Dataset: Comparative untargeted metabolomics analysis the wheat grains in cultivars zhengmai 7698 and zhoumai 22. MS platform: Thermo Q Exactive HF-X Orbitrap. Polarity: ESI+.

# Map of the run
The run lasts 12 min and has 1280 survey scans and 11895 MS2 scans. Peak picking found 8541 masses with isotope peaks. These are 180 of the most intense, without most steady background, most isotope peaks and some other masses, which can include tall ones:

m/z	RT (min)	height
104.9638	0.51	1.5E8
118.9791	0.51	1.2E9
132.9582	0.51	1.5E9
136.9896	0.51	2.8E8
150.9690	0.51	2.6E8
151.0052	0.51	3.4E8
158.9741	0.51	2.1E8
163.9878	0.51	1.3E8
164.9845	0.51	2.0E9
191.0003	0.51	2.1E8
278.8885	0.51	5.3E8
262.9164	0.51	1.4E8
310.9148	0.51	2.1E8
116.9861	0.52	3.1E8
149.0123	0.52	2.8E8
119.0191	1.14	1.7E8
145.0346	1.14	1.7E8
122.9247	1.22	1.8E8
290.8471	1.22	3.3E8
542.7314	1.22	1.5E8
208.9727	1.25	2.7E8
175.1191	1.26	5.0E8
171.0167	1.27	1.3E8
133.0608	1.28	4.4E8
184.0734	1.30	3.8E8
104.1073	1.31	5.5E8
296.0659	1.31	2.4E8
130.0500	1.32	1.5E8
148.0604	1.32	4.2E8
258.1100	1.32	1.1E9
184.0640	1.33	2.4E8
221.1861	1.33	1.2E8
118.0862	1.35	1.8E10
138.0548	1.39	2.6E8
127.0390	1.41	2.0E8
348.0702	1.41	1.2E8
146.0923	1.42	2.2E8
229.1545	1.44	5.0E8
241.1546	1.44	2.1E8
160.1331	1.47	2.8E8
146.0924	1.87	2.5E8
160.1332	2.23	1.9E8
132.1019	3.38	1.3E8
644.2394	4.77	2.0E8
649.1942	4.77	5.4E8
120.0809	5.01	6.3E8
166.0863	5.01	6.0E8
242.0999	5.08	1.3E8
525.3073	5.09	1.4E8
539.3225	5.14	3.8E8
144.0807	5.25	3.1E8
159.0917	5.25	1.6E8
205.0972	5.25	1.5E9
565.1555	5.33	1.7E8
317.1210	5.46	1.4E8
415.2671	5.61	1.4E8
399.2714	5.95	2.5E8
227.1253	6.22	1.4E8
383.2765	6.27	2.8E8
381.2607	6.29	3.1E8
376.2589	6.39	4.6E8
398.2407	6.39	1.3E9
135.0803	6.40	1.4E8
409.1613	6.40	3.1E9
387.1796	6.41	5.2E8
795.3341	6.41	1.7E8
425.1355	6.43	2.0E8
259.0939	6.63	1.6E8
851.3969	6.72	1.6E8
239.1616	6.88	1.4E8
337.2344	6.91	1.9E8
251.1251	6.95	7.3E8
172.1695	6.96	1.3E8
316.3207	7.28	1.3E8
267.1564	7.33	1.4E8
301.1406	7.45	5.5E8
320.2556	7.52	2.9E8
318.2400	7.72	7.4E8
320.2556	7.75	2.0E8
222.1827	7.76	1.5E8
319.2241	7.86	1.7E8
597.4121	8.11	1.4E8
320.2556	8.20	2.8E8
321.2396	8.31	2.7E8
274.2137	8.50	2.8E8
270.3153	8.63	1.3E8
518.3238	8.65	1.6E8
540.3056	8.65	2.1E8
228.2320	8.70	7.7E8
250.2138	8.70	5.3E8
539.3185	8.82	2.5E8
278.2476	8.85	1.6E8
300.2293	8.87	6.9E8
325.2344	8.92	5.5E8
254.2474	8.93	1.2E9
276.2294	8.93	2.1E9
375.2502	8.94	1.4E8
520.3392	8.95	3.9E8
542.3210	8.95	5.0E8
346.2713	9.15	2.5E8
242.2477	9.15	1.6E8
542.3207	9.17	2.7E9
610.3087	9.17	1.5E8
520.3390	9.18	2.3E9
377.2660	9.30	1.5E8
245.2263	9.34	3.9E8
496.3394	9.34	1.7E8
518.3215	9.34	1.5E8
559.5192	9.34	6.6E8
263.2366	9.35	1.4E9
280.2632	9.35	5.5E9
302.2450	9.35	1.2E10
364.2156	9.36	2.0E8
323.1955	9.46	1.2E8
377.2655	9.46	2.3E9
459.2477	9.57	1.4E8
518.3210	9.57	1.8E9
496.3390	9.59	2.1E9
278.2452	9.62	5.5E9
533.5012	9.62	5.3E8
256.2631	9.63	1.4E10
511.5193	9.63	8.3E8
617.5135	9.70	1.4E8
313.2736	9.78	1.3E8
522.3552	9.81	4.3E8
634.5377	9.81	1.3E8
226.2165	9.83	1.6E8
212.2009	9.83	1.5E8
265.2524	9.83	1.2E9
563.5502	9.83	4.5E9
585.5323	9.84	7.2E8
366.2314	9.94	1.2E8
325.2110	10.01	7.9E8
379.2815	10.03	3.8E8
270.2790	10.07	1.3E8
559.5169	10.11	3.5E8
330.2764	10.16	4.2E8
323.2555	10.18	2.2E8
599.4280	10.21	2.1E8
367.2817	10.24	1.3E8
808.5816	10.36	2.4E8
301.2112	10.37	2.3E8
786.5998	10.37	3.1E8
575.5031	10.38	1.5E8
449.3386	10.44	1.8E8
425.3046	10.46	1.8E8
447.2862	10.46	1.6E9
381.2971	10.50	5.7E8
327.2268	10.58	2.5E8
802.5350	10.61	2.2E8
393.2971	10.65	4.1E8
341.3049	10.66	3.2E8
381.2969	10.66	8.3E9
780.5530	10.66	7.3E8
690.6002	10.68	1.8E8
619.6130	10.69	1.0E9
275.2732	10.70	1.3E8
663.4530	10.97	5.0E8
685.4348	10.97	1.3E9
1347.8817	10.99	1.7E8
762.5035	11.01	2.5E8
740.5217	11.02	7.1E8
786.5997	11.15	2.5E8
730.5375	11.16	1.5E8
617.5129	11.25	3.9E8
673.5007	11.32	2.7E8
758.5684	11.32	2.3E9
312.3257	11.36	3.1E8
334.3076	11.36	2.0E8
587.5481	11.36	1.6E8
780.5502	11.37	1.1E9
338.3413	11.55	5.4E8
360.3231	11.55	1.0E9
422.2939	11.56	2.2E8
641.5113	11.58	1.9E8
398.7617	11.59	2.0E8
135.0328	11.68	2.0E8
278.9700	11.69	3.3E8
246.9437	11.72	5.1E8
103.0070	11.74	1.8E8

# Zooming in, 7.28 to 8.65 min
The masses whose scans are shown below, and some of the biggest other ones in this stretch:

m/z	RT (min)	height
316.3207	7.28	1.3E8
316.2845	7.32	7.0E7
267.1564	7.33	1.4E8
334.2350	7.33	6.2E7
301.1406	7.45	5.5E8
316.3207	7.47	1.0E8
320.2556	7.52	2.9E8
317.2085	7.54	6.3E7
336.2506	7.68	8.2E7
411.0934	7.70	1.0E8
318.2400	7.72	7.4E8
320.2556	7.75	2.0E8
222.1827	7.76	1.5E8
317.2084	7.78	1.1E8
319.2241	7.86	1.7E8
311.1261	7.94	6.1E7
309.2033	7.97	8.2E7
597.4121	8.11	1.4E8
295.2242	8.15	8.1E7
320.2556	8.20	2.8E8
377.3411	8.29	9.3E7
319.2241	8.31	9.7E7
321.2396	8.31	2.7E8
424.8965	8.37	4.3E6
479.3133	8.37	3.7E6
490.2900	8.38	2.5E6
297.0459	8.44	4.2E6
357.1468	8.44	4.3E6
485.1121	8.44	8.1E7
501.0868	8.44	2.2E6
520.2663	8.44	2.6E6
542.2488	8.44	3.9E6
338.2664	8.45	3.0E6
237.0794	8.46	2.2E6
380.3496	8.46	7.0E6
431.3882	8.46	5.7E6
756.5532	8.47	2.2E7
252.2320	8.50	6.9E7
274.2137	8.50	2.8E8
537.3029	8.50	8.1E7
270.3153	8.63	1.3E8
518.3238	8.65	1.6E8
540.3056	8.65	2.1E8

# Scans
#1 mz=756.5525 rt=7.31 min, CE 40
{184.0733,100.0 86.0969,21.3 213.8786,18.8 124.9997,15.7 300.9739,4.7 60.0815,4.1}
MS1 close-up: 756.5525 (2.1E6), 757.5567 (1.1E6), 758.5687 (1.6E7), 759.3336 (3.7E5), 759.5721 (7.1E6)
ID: Fragments are those of a phosphatidylcholine. Mass fits PC 34:3, C42H78NO8P, as [M+H]+. Sum composition; the individual chains are not resolved.
Annotated peaks:
  m/z 184.0733 C5H15NO4P+
  m/z 124.9997 C2H6O4P+
  m/z 86.0969 C5H12N+
  m/z 60.0815 C3H10N+

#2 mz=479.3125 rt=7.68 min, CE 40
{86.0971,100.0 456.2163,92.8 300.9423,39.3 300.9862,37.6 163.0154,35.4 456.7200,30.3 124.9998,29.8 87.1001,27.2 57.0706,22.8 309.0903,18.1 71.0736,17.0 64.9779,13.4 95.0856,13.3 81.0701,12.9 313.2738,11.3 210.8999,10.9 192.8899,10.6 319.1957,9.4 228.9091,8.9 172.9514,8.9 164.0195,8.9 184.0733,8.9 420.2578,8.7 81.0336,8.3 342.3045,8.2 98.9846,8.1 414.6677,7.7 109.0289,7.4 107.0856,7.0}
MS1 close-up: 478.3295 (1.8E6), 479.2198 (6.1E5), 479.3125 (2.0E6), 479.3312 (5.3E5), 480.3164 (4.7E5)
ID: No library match. No formula scored well. Low-mass fragments fit 109.0289 C6H5O2+, 107.0856 C8H11+, 95.0856 C7H11+, 86.0971 C5H12N+, 81.0701 C6H9+, 81.0336 C5H5O+, 57.0706 C4H9+. The spectrum may be mixed.

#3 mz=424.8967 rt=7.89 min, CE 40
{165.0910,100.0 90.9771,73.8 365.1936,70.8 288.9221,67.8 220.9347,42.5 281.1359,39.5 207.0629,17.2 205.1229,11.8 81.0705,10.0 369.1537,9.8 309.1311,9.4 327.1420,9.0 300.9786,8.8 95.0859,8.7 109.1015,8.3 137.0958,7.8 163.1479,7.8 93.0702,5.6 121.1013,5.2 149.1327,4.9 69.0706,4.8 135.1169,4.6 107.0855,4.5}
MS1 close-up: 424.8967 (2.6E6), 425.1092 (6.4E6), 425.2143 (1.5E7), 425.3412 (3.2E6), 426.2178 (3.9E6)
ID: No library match. No formula scored well. Low-mass fragments fit 163.1479 C12H19+, 121.1013 C9H13+, 109.1015 C8H13+, 95.0859 C7H11+, 93.0702 C7H9+, 81.0705 C6H9+. The spectrum may be mixed.

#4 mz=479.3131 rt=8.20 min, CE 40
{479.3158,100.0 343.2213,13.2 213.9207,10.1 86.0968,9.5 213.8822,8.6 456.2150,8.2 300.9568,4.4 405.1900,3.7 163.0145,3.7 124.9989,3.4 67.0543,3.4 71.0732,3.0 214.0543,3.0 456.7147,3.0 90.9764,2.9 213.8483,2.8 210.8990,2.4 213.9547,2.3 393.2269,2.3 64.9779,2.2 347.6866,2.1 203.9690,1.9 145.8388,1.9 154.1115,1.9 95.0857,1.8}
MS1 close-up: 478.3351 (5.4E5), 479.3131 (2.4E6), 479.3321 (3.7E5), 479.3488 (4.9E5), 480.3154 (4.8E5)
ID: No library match. No formula scored well. Low-mass fragments fit 95.0857 C7H11+, 86.0968 C5H12N+, 67.0543 C5H7+. Often a marker: 86.0968 (leucine or isoleucine immonium); isomers are possible.

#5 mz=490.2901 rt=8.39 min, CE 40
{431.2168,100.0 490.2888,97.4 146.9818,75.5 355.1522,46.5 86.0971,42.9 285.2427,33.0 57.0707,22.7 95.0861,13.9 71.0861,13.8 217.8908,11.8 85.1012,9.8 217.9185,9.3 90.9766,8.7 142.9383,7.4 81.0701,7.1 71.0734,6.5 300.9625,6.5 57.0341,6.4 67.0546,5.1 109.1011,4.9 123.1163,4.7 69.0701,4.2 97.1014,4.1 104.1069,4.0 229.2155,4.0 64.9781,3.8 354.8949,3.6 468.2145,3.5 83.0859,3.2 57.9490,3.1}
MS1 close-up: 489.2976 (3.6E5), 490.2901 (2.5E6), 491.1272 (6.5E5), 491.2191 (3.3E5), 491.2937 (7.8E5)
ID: A weak lead: LPC 14:0, C22H46NO7P, [M+Na]+.
Annotated peaks:
  m/z 490.2888 precursor
  m/z 431.2168 C19H37NaO7P+ (loss of C3H9N)
  m/z 285.2427 C17H33O3+
  m/z 146.9818 C2H5NaO4P+
  m/z 123.1163 C9H15+
  m/z 109.1011 C8H13+
  m/z 104.1069 C5H14NO+
  m/z 97.1014 C7H13+
  m/z 95.0861 C7H11+
  m/z 86.0971 C5H12N+
  m/z 85.1012 C6H13+
  m/z 81.0701 C6H9+
  m/z 71.0861 C5H11+
  m/z 69.0701 C5H9+
  m/z 67.0546 C5H7+
  m/z 57.0707 C4H9+
  m/z 57.0341 C3H5O+

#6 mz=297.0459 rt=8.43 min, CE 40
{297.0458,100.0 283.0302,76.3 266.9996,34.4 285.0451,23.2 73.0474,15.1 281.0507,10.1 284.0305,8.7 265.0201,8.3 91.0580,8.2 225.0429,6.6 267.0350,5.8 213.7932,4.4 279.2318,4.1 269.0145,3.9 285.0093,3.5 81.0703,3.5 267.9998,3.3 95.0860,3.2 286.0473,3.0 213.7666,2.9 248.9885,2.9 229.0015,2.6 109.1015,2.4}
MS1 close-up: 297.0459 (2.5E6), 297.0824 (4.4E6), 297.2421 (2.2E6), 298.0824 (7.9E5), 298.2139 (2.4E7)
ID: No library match. Formula candidates: C12H14N2O3PS+ 0.47. The spectrum may be mixed.

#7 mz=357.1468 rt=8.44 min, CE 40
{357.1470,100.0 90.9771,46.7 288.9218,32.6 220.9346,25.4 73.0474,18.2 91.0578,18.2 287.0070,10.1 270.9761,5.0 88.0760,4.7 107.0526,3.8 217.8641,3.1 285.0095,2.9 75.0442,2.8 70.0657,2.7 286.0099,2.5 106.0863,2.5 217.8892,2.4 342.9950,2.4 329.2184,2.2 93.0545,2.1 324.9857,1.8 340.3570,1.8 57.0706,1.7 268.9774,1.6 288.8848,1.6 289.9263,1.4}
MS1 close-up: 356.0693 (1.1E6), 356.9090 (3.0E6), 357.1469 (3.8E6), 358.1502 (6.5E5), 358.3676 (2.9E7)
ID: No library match. No formula scored well. Low-mass fragments fit 106.0863 C4H12NO2+, 88.0760 C4H10NO+, 75.0442 C3H7O2+, 70.0657 C4H8N+.

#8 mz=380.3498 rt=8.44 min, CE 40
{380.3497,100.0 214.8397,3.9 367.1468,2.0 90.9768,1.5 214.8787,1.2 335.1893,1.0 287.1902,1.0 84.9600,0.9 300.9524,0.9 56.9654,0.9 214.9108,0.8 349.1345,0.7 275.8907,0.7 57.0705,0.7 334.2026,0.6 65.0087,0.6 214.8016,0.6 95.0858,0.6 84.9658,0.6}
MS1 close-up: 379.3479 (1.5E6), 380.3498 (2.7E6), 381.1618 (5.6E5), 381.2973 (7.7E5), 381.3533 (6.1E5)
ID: Ion formula C22H47NNaO2+; adduct and structure open. This ion alone may not settle the call.

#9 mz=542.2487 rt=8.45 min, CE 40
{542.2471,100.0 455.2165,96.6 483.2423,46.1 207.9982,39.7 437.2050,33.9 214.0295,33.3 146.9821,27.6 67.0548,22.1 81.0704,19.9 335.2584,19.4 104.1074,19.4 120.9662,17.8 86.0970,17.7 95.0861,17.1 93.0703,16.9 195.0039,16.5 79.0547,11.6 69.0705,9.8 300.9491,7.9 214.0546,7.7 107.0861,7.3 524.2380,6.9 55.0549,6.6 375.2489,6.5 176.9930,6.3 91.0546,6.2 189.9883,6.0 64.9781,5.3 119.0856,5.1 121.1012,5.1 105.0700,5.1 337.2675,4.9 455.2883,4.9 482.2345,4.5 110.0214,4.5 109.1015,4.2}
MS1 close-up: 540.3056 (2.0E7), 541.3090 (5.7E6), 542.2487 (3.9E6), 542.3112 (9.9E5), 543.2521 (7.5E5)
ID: Ion C24H42NNaO9P+, likely [M+Na]+ of C24H42NO9P; structure open.
Annotated peaks:
  m/z 542.2471 precursor
  m/z 524.2380 C24H40NNaO8P+ (loss of H2O)
  m/z 455.2165 C21H37NaO7P+ (loss of C3H5NO2)
  m/z 335.2584 C21H35O3+
  m/z 207.9982 C3H8NNaO6P+
  m/z 195.0039 C3H9NaO6P+
  m/z 189.9883 C3H6NNaO5P+
  m/z 176.9930 C3H7NaO5P+
  m/z 146.9821 C2H5NaO4P+
  m/z 121.1012 C9H13+
  m/z 119.0856 C9H11+
  m/z 110.0214 C3H5NNaO2+
  m/z 109.1015 C8H13+
  m/z 107.0861 C8H11+
  m/z 105.0700 C8H9+
  m/z 104.1074 C5H14NO+
  m/z 95.0861 C7H11+
  m/z 93.0703 C7H9+
  m/z 91.0546 C7H7+
  m/z 86.0970 C5H12N+
  m/z 81.0704 C6H9+
  m/z 79.0547 C6H7+
  m/z 69.0705 C5H9+
  m/z 67.0548 C5H7+
  m/z 55.0549 C4H7+

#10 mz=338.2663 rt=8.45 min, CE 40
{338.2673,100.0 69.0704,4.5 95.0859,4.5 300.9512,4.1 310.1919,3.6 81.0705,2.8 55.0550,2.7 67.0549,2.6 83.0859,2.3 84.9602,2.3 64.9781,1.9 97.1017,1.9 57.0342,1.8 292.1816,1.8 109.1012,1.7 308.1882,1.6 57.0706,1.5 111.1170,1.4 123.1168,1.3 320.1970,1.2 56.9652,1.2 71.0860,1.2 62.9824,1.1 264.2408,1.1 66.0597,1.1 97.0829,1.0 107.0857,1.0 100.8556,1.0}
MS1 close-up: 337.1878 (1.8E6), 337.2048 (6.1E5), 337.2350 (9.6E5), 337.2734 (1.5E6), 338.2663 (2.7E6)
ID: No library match. No formula scored well. Low-mass fragments fit 123.1168 C9H15+, 111.1170 C8H15+, 109.1012 C8H13+, 107.0857 C8H11+, 97.1017 C7H13+, 95.0859 C7H11+, 83.0859 C6H11+, 81.0705 C6H9+, 71.0860 C5H11+, 69.0704 C5H9+, 67.0549 C5H7+, 57.0706 C4H9+, 57.0342 C3H5O+, 55.0550 C4H7+.

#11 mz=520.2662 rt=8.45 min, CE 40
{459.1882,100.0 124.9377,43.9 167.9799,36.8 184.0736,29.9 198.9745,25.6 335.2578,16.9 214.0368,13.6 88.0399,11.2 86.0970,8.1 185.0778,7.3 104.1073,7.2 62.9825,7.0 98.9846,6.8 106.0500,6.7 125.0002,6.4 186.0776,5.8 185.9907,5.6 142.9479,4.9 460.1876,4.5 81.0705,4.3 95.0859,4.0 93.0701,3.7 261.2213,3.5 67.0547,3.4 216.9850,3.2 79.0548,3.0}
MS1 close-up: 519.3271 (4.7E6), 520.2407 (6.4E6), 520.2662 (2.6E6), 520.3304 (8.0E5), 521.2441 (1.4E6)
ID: Comes out with scan 9, and the two masses fit one molecule, C24H42NO9P, as [M+Na]+ there and [M+H]+ here. So this ion is probably C24H43NO9P+.

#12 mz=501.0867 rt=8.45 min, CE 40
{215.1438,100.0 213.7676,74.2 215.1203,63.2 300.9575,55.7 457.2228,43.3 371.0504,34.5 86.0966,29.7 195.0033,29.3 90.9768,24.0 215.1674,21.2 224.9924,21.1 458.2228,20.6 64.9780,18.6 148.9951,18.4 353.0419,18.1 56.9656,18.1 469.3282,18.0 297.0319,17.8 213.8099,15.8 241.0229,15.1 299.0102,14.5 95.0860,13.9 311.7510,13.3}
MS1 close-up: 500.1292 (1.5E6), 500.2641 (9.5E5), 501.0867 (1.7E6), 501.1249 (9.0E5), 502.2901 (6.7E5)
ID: Tentative composition C23H21F3KN2O3S+. This ion alone may not settle the call. The spectrum may be mixed.
Annotated peaks:
  m/z 215.1674 C15H21N+•
  m/z 95.0860 C7H11+
  m/z 86.0966 C5H12N+
  m/z 64.9780 C2H2K+

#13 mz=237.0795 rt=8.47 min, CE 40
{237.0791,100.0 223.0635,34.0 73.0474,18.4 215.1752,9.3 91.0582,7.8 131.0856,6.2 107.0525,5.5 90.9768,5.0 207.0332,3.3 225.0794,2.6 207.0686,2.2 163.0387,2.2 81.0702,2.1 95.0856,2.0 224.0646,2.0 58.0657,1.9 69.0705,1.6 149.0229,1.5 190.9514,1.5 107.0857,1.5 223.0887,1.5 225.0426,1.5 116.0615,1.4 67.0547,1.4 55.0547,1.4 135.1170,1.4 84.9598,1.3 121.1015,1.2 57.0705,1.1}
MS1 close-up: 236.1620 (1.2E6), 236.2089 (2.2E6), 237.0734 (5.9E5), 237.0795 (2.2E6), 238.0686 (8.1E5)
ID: Likely siloxane background ion.

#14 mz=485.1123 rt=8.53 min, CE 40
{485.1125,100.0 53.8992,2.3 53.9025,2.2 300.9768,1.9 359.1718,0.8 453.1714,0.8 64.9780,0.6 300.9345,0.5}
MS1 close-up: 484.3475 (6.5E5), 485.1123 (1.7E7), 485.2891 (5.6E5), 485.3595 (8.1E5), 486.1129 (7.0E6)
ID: Ion formula C23H21F3N2NaO3S+; adduct and structure open. This ion alone may not settle the call.

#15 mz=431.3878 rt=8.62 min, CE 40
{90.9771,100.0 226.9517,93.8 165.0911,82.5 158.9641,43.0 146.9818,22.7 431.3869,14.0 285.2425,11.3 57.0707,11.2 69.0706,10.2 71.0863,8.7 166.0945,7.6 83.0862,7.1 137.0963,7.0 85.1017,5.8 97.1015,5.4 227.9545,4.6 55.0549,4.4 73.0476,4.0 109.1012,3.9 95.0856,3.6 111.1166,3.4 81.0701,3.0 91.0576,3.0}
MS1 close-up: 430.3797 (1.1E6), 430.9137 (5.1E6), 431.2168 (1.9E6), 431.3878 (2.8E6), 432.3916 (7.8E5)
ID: Ion formula C29H51O2+; adduct and structure open. Much of the strong signal is not assigned to this ion. The spectrum may be mixed.

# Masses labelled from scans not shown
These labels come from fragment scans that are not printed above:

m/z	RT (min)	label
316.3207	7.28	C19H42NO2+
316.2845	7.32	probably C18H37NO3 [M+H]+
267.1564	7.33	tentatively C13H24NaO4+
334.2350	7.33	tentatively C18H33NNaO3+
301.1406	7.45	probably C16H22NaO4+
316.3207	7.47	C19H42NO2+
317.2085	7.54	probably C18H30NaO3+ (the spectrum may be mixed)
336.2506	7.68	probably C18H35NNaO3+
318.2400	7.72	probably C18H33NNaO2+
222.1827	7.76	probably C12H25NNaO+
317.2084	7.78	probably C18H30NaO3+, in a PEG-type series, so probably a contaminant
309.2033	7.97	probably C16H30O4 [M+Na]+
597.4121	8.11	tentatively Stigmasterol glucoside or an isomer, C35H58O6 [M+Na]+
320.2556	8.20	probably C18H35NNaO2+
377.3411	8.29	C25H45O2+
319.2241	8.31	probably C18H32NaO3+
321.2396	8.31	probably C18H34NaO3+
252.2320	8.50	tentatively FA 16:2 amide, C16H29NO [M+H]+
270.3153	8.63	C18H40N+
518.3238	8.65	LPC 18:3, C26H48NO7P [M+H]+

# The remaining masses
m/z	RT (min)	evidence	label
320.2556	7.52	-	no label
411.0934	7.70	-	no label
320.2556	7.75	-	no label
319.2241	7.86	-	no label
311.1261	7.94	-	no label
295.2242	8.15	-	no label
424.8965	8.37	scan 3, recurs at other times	no label (perhaps background, or a peak's tail)
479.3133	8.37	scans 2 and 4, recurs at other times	no label (perhaps background, or a peak's tail)
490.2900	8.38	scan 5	tentatively LPC 14:0, C22H46NO7P [M+Na]+
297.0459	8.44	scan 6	no label
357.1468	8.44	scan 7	no label
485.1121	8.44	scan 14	probably C23H21F3N2NaO3S+
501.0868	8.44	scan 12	tentatively C23H21F3KN2O3S+ (the spectrum may be mixed)
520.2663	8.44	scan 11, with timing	probably [M+H]+ of the molecule that gives 542.2488 (C24H42NO9P)
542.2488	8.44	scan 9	probably C24H42NO9P [M+Na]+
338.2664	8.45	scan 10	no label
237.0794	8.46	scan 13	probably a siloxane background ion
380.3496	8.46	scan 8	probably C22H47NNaO2+
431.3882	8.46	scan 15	probably C29H51O2+ (the spectrum may be mixed)
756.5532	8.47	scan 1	PC 34:3, C42H78NO8P [M+H]+
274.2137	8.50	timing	probably [M+Na]+ of the molecule that gives 252.2320 (tentatively FA 16:2 amide)
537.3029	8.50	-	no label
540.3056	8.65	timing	probably [M+Na]+ of the molecule that gives 518.3238 (LPC 18:3)

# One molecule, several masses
- At 8.44 min, 2 masses probably come from one molecule, C24H42NO9P: 542.2488 [M+Na]+ and 520.2663 [M+H]+.
- At 8.50 min, 2 masses probably come from one molecule, tentatively FA 16:2 amide (C16H29NO): 252.2320 [M+H]+ and 274.2137 [M+Na]+.
- At 8.65 min, 2 masses probably come from one molecule, LPC 18:3 (C26H48NO7P): 518.3238 [M+H]+ and 540.3056 [M+Na]+.